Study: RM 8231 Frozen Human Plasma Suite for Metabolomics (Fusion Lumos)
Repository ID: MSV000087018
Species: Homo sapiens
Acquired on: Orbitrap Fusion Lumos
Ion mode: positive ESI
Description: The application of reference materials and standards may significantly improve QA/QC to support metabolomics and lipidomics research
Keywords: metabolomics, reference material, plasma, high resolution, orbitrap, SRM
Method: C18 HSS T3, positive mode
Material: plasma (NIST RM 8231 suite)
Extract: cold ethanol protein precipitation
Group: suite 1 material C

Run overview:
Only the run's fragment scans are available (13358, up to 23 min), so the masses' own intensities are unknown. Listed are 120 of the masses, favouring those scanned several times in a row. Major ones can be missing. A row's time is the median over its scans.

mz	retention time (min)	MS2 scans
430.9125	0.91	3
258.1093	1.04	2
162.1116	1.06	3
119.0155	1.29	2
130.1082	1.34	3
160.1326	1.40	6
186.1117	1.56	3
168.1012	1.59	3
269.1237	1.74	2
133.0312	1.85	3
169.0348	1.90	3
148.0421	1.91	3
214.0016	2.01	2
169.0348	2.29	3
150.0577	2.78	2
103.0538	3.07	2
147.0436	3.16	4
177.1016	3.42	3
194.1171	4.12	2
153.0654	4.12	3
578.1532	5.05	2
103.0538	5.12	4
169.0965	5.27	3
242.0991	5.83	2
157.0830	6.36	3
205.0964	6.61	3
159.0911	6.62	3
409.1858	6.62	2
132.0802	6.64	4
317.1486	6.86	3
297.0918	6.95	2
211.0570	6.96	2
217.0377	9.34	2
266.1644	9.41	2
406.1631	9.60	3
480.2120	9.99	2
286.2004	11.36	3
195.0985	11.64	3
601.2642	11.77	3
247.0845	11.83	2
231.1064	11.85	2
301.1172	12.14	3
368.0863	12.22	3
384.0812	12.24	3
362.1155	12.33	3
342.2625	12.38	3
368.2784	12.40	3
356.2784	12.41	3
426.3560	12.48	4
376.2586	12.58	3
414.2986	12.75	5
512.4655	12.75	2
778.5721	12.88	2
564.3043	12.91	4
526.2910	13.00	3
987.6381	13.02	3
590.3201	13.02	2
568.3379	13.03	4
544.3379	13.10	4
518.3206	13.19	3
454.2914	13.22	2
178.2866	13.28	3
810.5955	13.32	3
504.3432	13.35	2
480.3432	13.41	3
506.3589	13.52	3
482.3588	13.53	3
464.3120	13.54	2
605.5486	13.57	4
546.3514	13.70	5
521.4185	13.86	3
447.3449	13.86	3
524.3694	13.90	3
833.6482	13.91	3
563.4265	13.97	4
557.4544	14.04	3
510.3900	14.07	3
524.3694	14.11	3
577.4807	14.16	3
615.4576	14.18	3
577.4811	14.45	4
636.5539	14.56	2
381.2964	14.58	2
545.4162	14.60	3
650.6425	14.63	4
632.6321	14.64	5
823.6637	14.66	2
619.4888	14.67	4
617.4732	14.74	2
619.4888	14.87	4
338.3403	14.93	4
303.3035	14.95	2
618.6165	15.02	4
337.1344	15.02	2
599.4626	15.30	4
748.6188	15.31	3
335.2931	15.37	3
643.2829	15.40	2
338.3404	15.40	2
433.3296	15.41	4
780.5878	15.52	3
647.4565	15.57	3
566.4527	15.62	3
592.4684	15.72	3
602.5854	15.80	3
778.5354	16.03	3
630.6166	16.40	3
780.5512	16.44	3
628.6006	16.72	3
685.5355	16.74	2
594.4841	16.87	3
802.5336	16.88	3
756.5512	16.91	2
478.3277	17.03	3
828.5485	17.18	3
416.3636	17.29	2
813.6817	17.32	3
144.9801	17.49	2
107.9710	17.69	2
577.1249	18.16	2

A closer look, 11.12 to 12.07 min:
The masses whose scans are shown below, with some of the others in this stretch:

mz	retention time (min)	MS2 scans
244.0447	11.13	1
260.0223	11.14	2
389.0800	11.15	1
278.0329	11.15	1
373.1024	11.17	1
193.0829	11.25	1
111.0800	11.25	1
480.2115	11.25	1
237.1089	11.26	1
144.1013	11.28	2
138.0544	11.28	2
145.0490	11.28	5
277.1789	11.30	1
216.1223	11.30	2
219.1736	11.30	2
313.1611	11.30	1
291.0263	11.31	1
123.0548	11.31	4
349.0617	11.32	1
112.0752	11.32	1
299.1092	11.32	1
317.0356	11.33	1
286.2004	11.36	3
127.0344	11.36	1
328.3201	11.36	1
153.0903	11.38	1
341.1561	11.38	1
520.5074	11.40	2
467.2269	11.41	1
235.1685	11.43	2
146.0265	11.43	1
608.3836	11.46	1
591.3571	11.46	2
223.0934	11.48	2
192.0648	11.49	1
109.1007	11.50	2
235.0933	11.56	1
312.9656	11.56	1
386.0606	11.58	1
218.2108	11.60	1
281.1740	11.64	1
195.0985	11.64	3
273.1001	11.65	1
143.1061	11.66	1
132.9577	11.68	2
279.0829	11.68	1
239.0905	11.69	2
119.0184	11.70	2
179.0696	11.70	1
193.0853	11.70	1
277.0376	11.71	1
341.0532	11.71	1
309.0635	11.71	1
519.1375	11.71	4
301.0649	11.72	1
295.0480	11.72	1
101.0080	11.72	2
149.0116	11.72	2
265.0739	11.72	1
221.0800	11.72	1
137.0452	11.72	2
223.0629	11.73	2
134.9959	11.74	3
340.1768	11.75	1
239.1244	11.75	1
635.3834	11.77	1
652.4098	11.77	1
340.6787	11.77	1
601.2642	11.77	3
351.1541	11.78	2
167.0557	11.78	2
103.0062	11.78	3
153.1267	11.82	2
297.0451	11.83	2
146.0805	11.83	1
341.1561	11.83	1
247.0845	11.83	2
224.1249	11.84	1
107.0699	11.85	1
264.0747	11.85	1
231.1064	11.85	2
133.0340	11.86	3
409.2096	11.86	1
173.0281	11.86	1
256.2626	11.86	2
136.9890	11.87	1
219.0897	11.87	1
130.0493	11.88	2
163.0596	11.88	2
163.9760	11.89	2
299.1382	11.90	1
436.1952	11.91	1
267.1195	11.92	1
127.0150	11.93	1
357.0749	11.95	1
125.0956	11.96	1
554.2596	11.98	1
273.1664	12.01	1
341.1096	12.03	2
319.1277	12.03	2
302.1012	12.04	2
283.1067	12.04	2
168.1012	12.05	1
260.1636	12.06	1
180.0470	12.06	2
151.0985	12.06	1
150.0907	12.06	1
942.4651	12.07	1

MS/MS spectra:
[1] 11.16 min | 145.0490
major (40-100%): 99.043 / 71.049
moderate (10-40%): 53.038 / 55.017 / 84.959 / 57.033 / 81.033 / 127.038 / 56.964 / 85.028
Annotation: Composition C6H9O4+; not identified further. Estimated probability 1.00.
Annotated peaks: 53.038: C4H5+ (loss of C2H4O4); 55.017: C3H3O+ (loss of C3H6O3); 57.033: C3H5O+ (loss of C3H4O3); 71.049: C4H7O+ (loss of C2H2O3); 81.033: C5H5O+ (loss of CH2O2 + H2O); 85.028: C4H5O2+ (loss of C2H4O2); 99.043: C5H7O2+ (loss of CH2O2); 127.038: C6H7O3+ (loss of H2O)

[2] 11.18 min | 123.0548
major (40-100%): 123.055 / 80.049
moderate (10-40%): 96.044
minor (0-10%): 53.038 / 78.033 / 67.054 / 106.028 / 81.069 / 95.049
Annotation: [M+H]+, C6H6N2O, NC(=O)c1cccnc1, Nicotinamide [level 2]. Class: Pyridines and derivatives.
Annotated peaks: 53.038: C4H5+ (loss of C2H2N2O); 78.033: C5H4N+ (loss of CH3NO); 80.049: C5H6N+ (loss of HNCO); 96.044: C5H6NO+ (loss of HCN); 106.028: C6H4NO+ (loss of NH3); 123.055: C6H7N2O+ precursor

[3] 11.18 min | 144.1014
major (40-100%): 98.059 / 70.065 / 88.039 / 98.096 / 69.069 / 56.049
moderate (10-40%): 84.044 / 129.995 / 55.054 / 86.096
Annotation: Composition C7H14NO2+; not identified further. Estimated probability 0.99.
Annotated peaks: 55.054: C4H7+ (loss of C3H7NO2); 56.049: C3H6N+ (loss of C4H8O2); 69.069: C5H9+ (loss of C2H5NO2); 70.065: C4H8N+ (loss of C3H6O2); 84.044: C4H6NO+ (loss of C3H8O); 86.096: C5H12N+ (loss of C2H2O2); 88.039: C3H6NO2+ (loss of C4H8); 98.059: C5H8NO+ (loss of C2H6O); 98.096: C6H12N+ (loss of CH2O2)

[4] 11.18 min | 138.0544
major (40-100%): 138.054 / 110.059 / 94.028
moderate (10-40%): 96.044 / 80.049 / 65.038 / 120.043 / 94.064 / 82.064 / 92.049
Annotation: Composition C7H8NO2+; not identified further. Estimated probability 0.99.
Annotated peaks: 65.038: C5H5+ (loss of C2H3NO2); 80.049: C5H6N+ (loss of C2H2O2); 82.064: C5H8N+ (loss of C2O2); 92.049: C6H6N+ (loss of CH2O2); 94.028: C5H4NO+ (loss of C2H4O); 94.064: C6H8N+ (loss of CO2); 96.044: C5H6NO+ (loss of C2H2O); 110.059: C6H8NO+ (loss of CO); 120.043: C7H6NO+ (loss of H2O); 138.054: C7H8NO2+ precursor

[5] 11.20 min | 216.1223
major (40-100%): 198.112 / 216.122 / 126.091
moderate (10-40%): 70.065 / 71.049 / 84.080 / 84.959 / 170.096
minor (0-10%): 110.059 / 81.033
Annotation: C10H18NO4+; most likely C10H17NO4 as [M+H]+. No structure assigned. Estimated probability 0.74.
Annotated peaks: 70.065: C4H8N+ (loss of C6H10O4); 71.049: C4H7O+ (loss of C6H11NO3); 81.033: C5H5O+ (loss of C5H13NO3); 84.080: C5H10N+ (loss of C5H8O4); 110.059: C6H8NO+ (loss of C4H10O3); 126.091: C7H12NO+ (loss of C3H6O3); 198.112: C10H16NO3+ (loss of H2O); 216.122: C10H18NO4+ precursor

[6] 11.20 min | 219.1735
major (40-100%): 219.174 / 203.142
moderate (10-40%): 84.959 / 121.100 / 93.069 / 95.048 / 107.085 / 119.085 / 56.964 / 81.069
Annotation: Composition C15H23O+; not identified further. Estimated probability 1.00.
Candidates for C15H24O2 [M+H-H2O]+, with the chance of each: 0.28 3,5-Di-tert-butyl-4-hydroxybenzyl alcohol, CC(C)(C)c1cc(CO)cc(C(C)(C)C)c1O; 0.72 not listed
Annotated peaks: 81.069: C6H9+ (loss of C9H14O); 93.069: C7H9+ (loss of C8H14O); 95.048: C6H7O+ (loss of C9H16); 107.085: C8H11+ (loss of C7H12O); 119.085: C9H11+ (loss of C6H12O); 121.100: C9H13+ (loss of C6H10O); 203.142: C14H19O+ (loss of CH4); 219.174: C15H23O+ precursor

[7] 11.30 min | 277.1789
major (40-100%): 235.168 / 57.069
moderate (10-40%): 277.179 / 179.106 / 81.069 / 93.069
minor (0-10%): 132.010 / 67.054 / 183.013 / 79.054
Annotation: Composition C17H25O3+; not identified further. Estimated probability 1.00.
Annotated peaks: 57.069: C4H9+; 67.054: C5H7+; 79.054: C6H7+ (loss of C11H18O3); 81.069: C6H9+ (loss of C11H16O3); 93.069: C7H9+ (loss of C10H16O3); 179.106: C11H15O2+ (loss of C6H10O); 235.168: C15H23O2+ (loss of C2H2O); 277.179: C17H25O3+ precursor

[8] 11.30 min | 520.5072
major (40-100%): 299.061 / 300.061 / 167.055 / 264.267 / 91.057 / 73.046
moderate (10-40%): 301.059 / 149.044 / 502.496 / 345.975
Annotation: ceramide; Cer 18:1;O2/16:0; C34H67NO3; [M+H-H2O]+. Double-bond positions are not determined.
Annotated peaks: 264.267: C18H34N+; 502.496: C34H64NO+ (loss of H2O)

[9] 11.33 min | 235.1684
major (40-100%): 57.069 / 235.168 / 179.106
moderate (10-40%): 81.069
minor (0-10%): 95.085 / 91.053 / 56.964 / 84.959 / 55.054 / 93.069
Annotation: Composition C15H23O2+; not identified further. Estimated probability 1.00.
Annotated peaks: 55.054: C4H7+ (loss of C11H16O2); 57.069: C4H9+ (loss of C11H14O2); 81.069: C6H9+ (loss of C9H14O2); 91.053: C7H7+ (loss of C8H16O2); 93.069: C7H9+ (loss of C8H14O2); 95.085: C7H11+ (loss of C8H12O2); 179.106: C11H15O2+ (loss of C4H8); 235.168: C15H23O2+ precursor

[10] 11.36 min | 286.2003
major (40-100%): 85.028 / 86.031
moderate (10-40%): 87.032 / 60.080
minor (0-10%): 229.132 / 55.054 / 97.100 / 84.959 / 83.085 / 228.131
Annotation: Composition C15H28NO4+; not identified further. Estimated probability 1.00. Class: Fatty Acyls.
Annotated peaks: 55.054: C4H7+; 60.080: C3H10N+; 85.028: C4H5O2+; 97.100: C7H13+ (loss of C8H15NO4)

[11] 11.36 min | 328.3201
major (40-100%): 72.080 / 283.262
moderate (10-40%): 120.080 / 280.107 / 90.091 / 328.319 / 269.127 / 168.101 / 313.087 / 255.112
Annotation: C20H42NO2+; most likely C20H41NO2 as [M+H]+. No structure assigned. Estimated probability 0.95.
Candidates for C20H41NO2 [M+H]+, with the chance of each: 0.11 1-(dimethylamino)ethyl hexadecanoate, CCCCCCCCCCCCCCCC(=O)OC(C)N(C)C; 0.04 2-(dimethylamino)ethyl hexadecanoate, CCCCCCCCCCCCCCCC(=O)OCCN(C)C; 0.04 N-ethyl-N-(2-hydroxyethyl)hexadecanamide, CCCCCCCCCCCCCCCC(=O)N(CC)CCO; 0.81 not listed
Annotated peaks: 72.080: C4H10N+; 90.091: C4H12NO+; 283.262: C18H35O2+ (loss of C2H7N); 328.319: C20H42NO2+ precursor

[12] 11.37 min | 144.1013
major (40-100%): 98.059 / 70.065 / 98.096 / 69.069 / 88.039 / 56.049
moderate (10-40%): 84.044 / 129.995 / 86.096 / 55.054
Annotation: Composition C7H14NO2+; not identified further. Estimated probability 0.99.
Annotated peaks: 55.054: C4H7+ (loss of C3H7NO2); 56.049: C3H6N+ (loss of C4H8O2); 69.069: C5H9+ (loss of C2H5NO2); 70.065: C4H8N+ (loss of C3H6O2); 84.044: C4H6NO+ (loss of C3H8O); 86.096: C5H12N+ (loss of C2H2O2); 88.039: C3H6NO2+ (loss of C4H8); 98.059: C5H8NO+ (loss of C2H6O); 98.096: C6H12N+ (loss of CH2O2)

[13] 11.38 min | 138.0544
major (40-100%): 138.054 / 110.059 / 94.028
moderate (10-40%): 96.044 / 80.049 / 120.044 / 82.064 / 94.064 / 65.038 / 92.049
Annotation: Composition C7H8NO2+; not identified further. Estimated probability 0.99.
Annotated peaks: 65.038: C5H5+ (loss of C2H3NO2); 80.049: C5H6N+ (loss of C2H2O2); 82.064: C5H8N+ (loss of C2O2); 92.049: C6H6N+ (loss of CH2O2); 94.028: C5H4NO+ (loss of C2H4O); 94.064: C6H8N+ (loss of CO2); 96.044: C5H6NO+ (loss of C2H2O); 110.059: C6H8NO+ (loss of CO); 120.044: C7H6NO+ (loss of H2O); 138.054: C7H8NO2+ precursor

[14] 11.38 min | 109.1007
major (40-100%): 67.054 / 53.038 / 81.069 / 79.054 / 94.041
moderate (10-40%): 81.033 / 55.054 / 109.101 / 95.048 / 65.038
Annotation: Composition C8H13+; not identified further. Estimated probability 0.99.
Annotated peaks: 53.038: C4H5+ (loss of C4H8); 55.054: C4H7+ (loss of C4H6); 65.038: C5H5+ (loss of C3H8); 67.054: C5H7+ (loss of C3H6); 79.054: C6H7+ (loss of C2H6); 81.069: C6H9+ (loss of C2H4); 109.101: C8H13+ precursor

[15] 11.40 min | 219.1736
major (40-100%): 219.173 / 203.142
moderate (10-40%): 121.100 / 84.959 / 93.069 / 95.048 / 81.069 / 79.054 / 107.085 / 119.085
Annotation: Composition C15H23O+; not identified further. Estimated probability 1.00.
Candidates for C15H24O2 [M+H-H2O]+, with the chance of each: 0.28 3,5-Di-tert-butyl-4-hydroxybenzyl alcohol, CC(C)(C)c1cc(CO)cc(C(C)(C)C)c1O; 0.72 not listed
Annotated peaks: 79.054: C6H7+ (loss of C9H16O); 81.069: C6H9+ (loss of C9H14O); 93.069: C7H9+ (loss of C8H14O); 95.048: C6H7O+ (loss of C9H16); 107.085: C8H11+ (loss of C7H12O); 119.085: C9H11+ (loss of C6H12O); 121.100: C9H13+ (loss of C6H10O); 203.142: C14H19O+ (loss of CH4); 219.173: C15H23O+ precursor

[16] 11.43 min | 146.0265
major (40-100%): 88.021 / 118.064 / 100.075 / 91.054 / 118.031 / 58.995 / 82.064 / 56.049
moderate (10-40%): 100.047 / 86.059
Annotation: C5H8NO2S+; most likely C5H7NO2S as [M+H]+. No structure assigned. Estimated probability 0.77.
Candidates for C5H7NO2S [M+H]+, with the chance of each: 0.06 2-oxo-2-(1,3-thiazolidin-4-yl)acetaldehyde, O=CC(=O)C1CSCN1; 0.06 2-oxo-2-(1,3-thiazolidin-5-yl)acetaldehyde, O=CC(=O)C1CNCS1; 0.88 not listed
Annotated peaks: 56.049: C3H6N+ (loss of C2H2O2S); 58.995: C2H3S+ (loss of C3H5NO2); 82.064: C5H8N+ (loss of O2S); 86.059: C4H8NO+ (loss of COS); 88.021: C3H6NS+ (loss of C2H2O2); 118.031: C4H8NOS+ (loss of CO)

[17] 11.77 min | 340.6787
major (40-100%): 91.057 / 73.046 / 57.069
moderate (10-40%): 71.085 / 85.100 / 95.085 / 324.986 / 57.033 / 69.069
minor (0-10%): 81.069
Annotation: By mass alone: 95.085 C7H11+, 85.100 C6H13+, 81.069 C6H9+, 71.085 C5H11+, 69.069 C5H9+, 57.069 C4H9+, 57.033 C3H5O+.

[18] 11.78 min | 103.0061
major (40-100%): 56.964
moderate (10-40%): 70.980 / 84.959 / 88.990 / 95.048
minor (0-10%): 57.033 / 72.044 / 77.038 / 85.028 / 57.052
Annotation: Reads as inorganic or metal-containing ion. Estimated probability 0.80.

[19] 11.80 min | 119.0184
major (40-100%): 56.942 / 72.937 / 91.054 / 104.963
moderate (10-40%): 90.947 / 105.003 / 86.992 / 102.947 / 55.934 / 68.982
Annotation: Reads as inorganic or metal-containing ion. Estimated probability 0.80.

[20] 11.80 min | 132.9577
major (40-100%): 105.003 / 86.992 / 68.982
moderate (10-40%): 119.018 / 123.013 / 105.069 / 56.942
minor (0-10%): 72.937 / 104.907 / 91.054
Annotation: No annotation.

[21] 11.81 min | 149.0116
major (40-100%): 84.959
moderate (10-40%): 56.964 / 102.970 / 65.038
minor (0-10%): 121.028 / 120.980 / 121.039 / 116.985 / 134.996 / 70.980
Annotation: Reads as calcium adduct ion (CaC3H9O4+). A better scan would help confirm this. Estimated probability 0.94.

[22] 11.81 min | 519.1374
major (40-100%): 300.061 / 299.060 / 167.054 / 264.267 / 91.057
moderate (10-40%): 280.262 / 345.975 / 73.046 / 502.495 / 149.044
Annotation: By mass alone: 149.044 C5H9O5+.

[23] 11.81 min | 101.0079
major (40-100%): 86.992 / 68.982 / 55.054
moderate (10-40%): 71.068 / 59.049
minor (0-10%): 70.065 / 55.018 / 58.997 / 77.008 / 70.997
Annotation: Reads as magnesium adduct ion (MgC2H5O3+). Estimated probability 0.97.

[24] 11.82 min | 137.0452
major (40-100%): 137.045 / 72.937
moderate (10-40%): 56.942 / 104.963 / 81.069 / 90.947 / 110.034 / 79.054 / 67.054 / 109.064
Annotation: Composition C5H5N4O+; not identified further. Much of the strong signal is not assigned to this ion.

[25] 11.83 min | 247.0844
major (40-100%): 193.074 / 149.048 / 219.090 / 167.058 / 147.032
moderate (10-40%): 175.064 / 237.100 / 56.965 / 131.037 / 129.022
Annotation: Reads as calcium adduct ion (CaC9H19O5+). Estimated probability 0.96.

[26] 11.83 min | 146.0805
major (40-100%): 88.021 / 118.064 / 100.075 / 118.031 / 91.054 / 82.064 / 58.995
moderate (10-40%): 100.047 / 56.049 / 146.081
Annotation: Tentative composition C6H12NO3+.

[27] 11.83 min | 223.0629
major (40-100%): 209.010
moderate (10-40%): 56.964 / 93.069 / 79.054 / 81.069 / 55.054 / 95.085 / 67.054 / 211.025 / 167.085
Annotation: By mass alone: 95.085 C7H11+, 93.069 C7H9+, 81.069 C6H9+, 79.054 C6H7+, 67.054 C5H7+, 55.054 C4H7+.

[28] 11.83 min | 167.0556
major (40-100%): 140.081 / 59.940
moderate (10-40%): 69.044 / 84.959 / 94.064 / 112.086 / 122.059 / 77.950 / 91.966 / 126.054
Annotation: Tentative composition C6H7N4O2+. A better scan would help confirm this. Much of the strong signal is not assigned to this ion.

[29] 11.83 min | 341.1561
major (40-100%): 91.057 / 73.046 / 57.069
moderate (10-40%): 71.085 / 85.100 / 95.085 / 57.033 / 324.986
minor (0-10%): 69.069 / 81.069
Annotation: Tentative composition C15H26NaO7+. The call may need more than this one scan. Much of the strong signal is not assigned to this ion.

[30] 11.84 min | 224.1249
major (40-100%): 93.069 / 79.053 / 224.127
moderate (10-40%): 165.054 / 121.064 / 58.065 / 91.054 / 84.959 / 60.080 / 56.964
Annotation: By mass alone: 60.080 C3H10N+, 58.065 C3H8N+.

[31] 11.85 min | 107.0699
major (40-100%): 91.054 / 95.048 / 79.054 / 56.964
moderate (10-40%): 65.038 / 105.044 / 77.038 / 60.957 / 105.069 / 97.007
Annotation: Tentative composition C4H11O3+. The call may need more than this one scan. Much of the strong signal is not assigned to this ion.

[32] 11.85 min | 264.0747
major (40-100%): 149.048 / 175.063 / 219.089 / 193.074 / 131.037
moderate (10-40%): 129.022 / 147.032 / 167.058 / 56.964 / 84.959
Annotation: Reads as calcium adduct ion (CaC8H18NO6+). Estimated probability 0.67.

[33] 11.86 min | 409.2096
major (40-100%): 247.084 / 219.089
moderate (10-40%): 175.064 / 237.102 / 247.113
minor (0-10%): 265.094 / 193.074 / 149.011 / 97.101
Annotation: Reads as metal adduct ion. Estimated probability 0.62.

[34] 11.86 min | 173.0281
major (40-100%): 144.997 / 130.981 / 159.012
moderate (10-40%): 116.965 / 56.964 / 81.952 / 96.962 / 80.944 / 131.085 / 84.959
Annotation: Reads as inorganic or metal-containing ion. A better scan would help confirm this. Estimated probability 0.78.

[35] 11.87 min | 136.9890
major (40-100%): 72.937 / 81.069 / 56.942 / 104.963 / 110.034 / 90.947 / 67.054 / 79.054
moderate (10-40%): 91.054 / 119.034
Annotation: Reads as iron adduct ion (FeC2H9O3+). A better scan would help confirm this. Estimated probability 0.95.

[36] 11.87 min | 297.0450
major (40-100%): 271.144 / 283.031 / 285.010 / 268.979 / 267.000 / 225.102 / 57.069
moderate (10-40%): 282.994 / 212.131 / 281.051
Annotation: By mass alone: 57.069 C4H9+.

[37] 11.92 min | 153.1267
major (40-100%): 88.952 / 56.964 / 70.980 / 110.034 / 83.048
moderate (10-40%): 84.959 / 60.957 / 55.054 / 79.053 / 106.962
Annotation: C10H17O+; most likely C10H16O as [M+H]+. No structure assigned. Much of the strong signal is not assigned to this ion.

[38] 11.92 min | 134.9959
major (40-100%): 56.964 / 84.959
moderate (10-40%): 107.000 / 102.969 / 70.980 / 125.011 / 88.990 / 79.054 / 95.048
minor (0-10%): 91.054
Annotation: Reads as calcium adduct ion (CaC2H7O4+). Estimated probability 0.78.

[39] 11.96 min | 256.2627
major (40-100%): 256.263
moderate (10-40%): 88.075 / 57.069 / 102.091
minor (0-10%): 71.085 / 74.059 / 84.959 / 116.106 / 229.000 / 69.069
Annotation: [M+H]+ of C16H33NO; probably Palmitamide, CCCCCCCCCCCCCCCC(N)=O or a near isomer. Estimated probability 0.76. Class: Fatty Acyls.
Candidates for C16H33NO [M+H]+, with the chance of each: 0.44 Palmitamide, CCCCCCCCCCCCCCCC(N)=O; 0.56 not listed
Annotated peaks: 57.069: C4H9+ (loss of C12H25NO); 69.069: C5H9+ (loss of C11H25NO); 71.085: C5H11+ (loss of C11H23NO); 74.059: C3H8NO+ (loss of C13H26); 88.075: C4H10NO+ (loss of C12H24); 102.091: C5H12NO+ (loss of C11H22); 116.106: C6H14NO+ (loss of C10H20); 256.263: C16H34NO+ precursor

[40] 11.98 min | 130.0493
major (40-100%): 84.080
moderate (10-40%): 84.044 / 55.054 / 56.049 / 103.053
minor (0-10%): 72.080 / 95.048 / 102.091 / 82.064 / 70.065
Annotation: C5H8NO3+; most likely C5H7NO3 as [M+H]+. No structure assigned.

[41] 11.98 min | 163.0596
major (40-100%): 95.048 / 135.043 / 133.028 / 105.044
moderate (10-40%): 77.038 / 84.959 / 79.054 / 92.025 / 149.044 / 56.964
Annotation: Tentative composition C6H11O5+. A better scan would help confirm this.

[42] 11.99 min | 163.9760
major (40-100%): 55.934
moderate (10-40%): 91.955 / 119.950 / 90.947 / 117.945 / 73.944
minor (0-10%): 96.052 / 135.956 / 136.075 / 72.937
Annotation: Reads as inorganic or metal-containing ion. Estimated probability 0.80.

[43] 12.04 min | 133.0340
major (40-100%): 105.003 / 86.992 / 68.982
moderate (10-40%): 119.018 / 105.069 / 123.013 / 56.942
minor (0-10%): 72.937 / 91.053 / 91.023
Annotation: Reads as magnesium adduct ion (MgC3H9O4+). Estimated probability 0.97.

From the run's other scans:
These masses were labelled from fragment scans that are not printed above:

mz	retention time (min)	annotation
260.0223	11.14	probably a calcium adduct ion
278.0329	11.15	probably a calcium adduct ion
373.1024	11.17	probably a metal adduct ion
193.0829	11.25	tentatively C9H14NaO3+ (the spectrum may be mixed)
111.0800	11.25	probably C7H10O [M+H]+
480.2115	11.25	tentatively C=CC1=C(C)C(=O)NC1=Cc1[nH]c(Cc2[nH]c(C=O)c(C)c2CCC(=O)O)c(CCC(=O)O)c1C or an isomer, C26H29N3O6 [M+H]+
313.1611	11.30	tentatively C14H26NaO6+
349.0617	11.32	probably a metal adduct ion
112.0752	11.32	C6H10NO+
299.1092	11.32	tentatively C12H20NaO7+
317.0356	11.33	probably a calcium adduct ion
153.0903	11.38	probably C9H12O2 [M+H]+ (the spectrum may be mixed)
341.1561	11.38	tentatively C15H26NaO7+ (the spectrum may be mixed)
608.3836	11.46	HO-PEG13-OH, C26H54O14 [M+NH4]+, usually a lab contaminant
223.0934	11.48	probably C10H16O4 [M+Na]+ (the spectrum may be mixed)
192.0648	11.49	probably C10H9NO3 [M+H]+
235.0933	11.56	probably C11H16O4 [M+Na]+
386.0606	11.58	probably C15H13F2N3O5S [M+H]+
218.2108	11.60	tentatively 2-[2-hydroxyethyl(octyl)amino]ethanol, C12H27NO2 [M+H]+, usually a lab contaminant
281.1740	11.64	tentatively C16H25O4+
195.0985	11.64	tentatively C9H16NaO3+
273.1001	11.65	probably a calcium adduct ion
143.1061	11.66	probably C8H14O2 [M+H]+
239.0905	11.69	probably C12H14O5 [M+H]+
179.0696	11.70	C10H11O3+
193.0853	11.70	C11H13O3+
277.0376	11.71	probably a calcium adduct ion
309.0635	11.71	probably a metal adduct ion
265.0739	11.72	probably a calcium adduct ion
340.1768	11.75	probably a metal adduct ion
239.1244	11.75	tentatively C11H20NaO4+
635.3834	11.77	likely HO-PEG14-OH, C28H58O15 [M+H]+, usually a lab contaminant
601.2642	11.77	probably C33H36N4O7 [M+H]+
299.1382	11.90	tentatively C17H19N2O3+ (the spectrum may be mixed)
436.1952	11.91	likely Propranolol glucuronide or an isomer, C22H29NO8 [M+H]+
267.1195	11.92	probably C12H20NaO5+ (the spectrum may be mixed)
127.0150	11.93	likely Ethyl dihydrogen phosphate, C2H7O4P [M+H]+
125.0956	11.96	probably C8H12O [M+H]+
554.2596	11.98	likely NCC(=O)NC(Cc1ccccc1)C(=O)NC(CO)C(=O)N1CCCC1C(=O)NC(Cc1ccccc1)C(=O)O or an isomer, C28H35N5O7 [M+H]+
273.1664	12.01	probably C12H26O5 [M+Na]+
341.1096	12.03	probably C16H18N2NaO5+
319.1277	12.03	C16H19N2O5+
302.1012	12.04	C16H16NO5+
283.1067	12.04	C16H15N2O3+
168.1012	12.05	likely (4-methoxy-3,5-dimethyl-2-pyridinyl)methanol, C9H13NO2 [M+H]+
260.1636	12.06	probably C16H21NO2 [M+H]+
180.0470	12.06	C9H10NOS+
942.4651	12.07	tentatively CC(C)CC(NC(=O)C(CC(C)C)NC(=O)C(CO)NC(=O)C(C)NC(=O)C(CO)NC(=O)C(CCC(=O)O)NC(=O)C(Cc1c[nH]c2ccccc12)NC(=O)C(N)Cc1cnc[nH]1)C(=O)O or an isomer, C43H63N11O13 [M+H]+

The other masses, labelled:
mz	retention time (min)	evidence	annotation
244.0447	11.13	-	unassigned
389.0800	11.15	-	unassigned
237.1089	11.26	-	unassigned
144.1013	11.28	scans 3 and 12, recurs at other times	C7H14NO2+ (perhaps background, or a peak's tail)
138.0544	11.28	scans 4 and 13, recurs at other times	C7H8NO2+ (perhaps background, or a peak's tail)
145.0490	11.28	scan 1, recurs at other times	C6H9O4+ (perhaps background, or a peak's tail)
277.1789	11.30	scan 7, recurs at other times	C17H25O3+ (perhaps background, or a peak's tail)
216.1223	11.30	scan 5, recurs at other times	probably C10H17NO4 [M+H]+ (perhaps background, or a peak's tail)
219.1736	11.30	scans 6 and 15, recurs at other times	C15H23O+ (perhaps background, or a peak's tail)
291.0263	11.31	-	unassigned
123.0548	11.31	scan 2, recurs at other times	putatively Nicotinamide, C6H6N2O [M+H]+ (perhaps background, or a peak's tail)
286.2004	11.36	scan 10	C15H28NO4+
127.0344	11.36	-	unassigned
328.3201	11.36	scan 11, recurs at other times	probably C20H41NO2 [M+H]+ (perhaps background, or a peak's tail)
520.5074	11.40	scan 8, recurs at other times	Cer 18:1;O2/16:0, C34H67NO3 [M+H-H2O]+ (perhaps background, or a peak's tail)
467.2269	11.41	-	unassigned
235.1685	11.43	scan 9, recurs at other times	C15H23O2+ (perhaps background, or a peak's tail)
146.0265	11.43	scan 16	probably C5H7NO2S [M+H]+
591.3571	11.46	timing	probably [M+H]+ of the molecule that gives 608.3836 (HO-PEG13-OH), usually a lab contaminant
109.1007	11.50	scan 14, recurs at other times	C8H13+ (perhaps background, or a peak's tail)
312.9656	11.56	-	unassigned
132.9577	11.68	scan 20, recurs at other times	unassigned (perhaps background, or a peak's tail)
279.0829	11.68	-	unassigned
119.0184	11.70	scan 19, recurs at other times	probably an inorganic or metal-containing ion (perhaps background, or a peak's tail)
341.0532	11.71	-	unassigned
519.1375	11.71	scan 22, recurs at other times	unassigned (perhaps background, or a peak's tail)
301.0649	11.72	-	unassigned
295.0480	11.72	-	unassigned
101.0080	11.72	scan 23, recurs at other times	probably a magnesium adduct ion (perhaps background, or a peak's tail)
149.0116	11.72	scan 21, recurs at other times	probably a calcium adduct ion (perhaps background, or a peak's tail)
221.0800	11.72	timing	probably [M+H-H2O]+ of the molecule that gives 239.0905 (C12H14O5)
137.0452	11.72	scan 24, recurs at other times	probably C5H5N4O+ (the spectrum may be mixed) (perhaps background, or a peak's tail)
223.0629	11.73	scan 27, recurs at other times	unassigned (perhaps background, or a peak's tail)
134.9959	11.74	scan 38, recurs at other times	probably a calcium adduct ion (perhaps background, or a peak's tail)
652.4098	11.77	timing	probably [M+NH4]+ of the molecule that gives 635.3834 (likely HO-PEG14-OH), usually a lab contaminant
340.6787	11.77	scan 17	unassigned
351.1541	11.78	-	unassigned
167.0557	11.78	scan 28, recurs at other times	tentatively C6H7N4O2+ (the spectrum may be mixed) (perhaps background, or a peak's tail)
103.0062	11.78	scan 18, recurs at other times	probably an inorganic or metal-containing ion (perhaps background, or a peak's tail)
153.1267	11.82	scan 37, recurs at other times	probably C10H16O [M+H]+ (the spectrum may be mixed) (perhaps background, or a peak's tail)
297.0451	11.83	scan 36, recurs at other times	unassigned (perhaps background, or a peak's tail)
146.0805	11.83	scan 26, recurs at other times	tentatively C6H12NO3+ (perhaps background, or a peak's tail)
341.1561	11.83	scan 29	tentatively C15H26NaO7+ (the spectrum may be mixed)
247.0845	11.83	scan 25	probably a calcium adduct ion
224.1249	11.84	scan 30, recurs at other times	unassigned (perhaps background, or a peak's tail)
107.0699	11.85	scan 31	tentatively C4H11O3+ (the spectrum may be mixed)
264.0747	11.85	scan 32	probably a calcium adduct ion
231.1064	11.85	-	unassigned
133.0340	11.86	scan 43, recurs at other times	probably a magnesium adduct ion (perhaps background, or a peak's tail)
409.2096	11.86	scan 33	probably a metal adduct ion
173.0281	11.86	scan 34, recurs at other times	probably an inorganic or metal-containing ion (perhaps background, or a peak's tail)
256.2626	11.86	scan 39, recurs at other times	likely Palmitamide or an isomer, C16H33NO [M+H]+, usually a lab contaminant (perhaps background, or a peak's tail)
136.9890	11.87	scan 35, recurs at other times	probably an iron adduct ion (perhaps background, or a peak's tail)
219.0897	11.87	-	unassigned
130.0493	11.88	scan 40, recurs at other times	probably C5H7NO3 [M+H]+ (perhaps background, or a peak's tail)
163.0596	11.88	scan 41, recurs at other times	tentatively C6H11O5+ (perhaps background, or a peak's tail)
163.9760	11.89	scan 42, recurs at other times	probably an inorganic or metal-containing ion (perhaps background, or a peak's tail)
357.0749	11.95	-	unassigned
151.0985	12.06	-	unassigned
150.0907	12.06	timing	probably [M+H-H2O]+ of the molecule that gives 168.1012 (likely (4-methoxy-3,5-dimethyl-2-pyridinyl)methanol)

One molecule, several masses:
- At 11.46 min, 2 masses probably come from one molecule, HO-PEG13-OH (C26H54O14), usually a lab contaminant: 608.3836 [M+NH4]+ and 591.3571 [M+H]+.
- At 11.69 min, 2 masses probably come from one molecule, C12H14O5: 239.0905 [M+H]+ and 221.0800 [M+H-H2O]+.
- At 11.77 min, 2 masses probably come from one molecule, likely HO-PEG14-OH (C28H58O15), usually a lab contaminant: 635.3834 [M+H]+ and 652.4098 [M+NH4]+.
- At 12.05 min, 2 masses probably come from one molecule, likely (4-methoxy-3,5-dimethyl-2-pyridinyl)methanol (C9H13NO2): 168.1012 [M+H]+ and 150.0907 [M+H-H2O]+.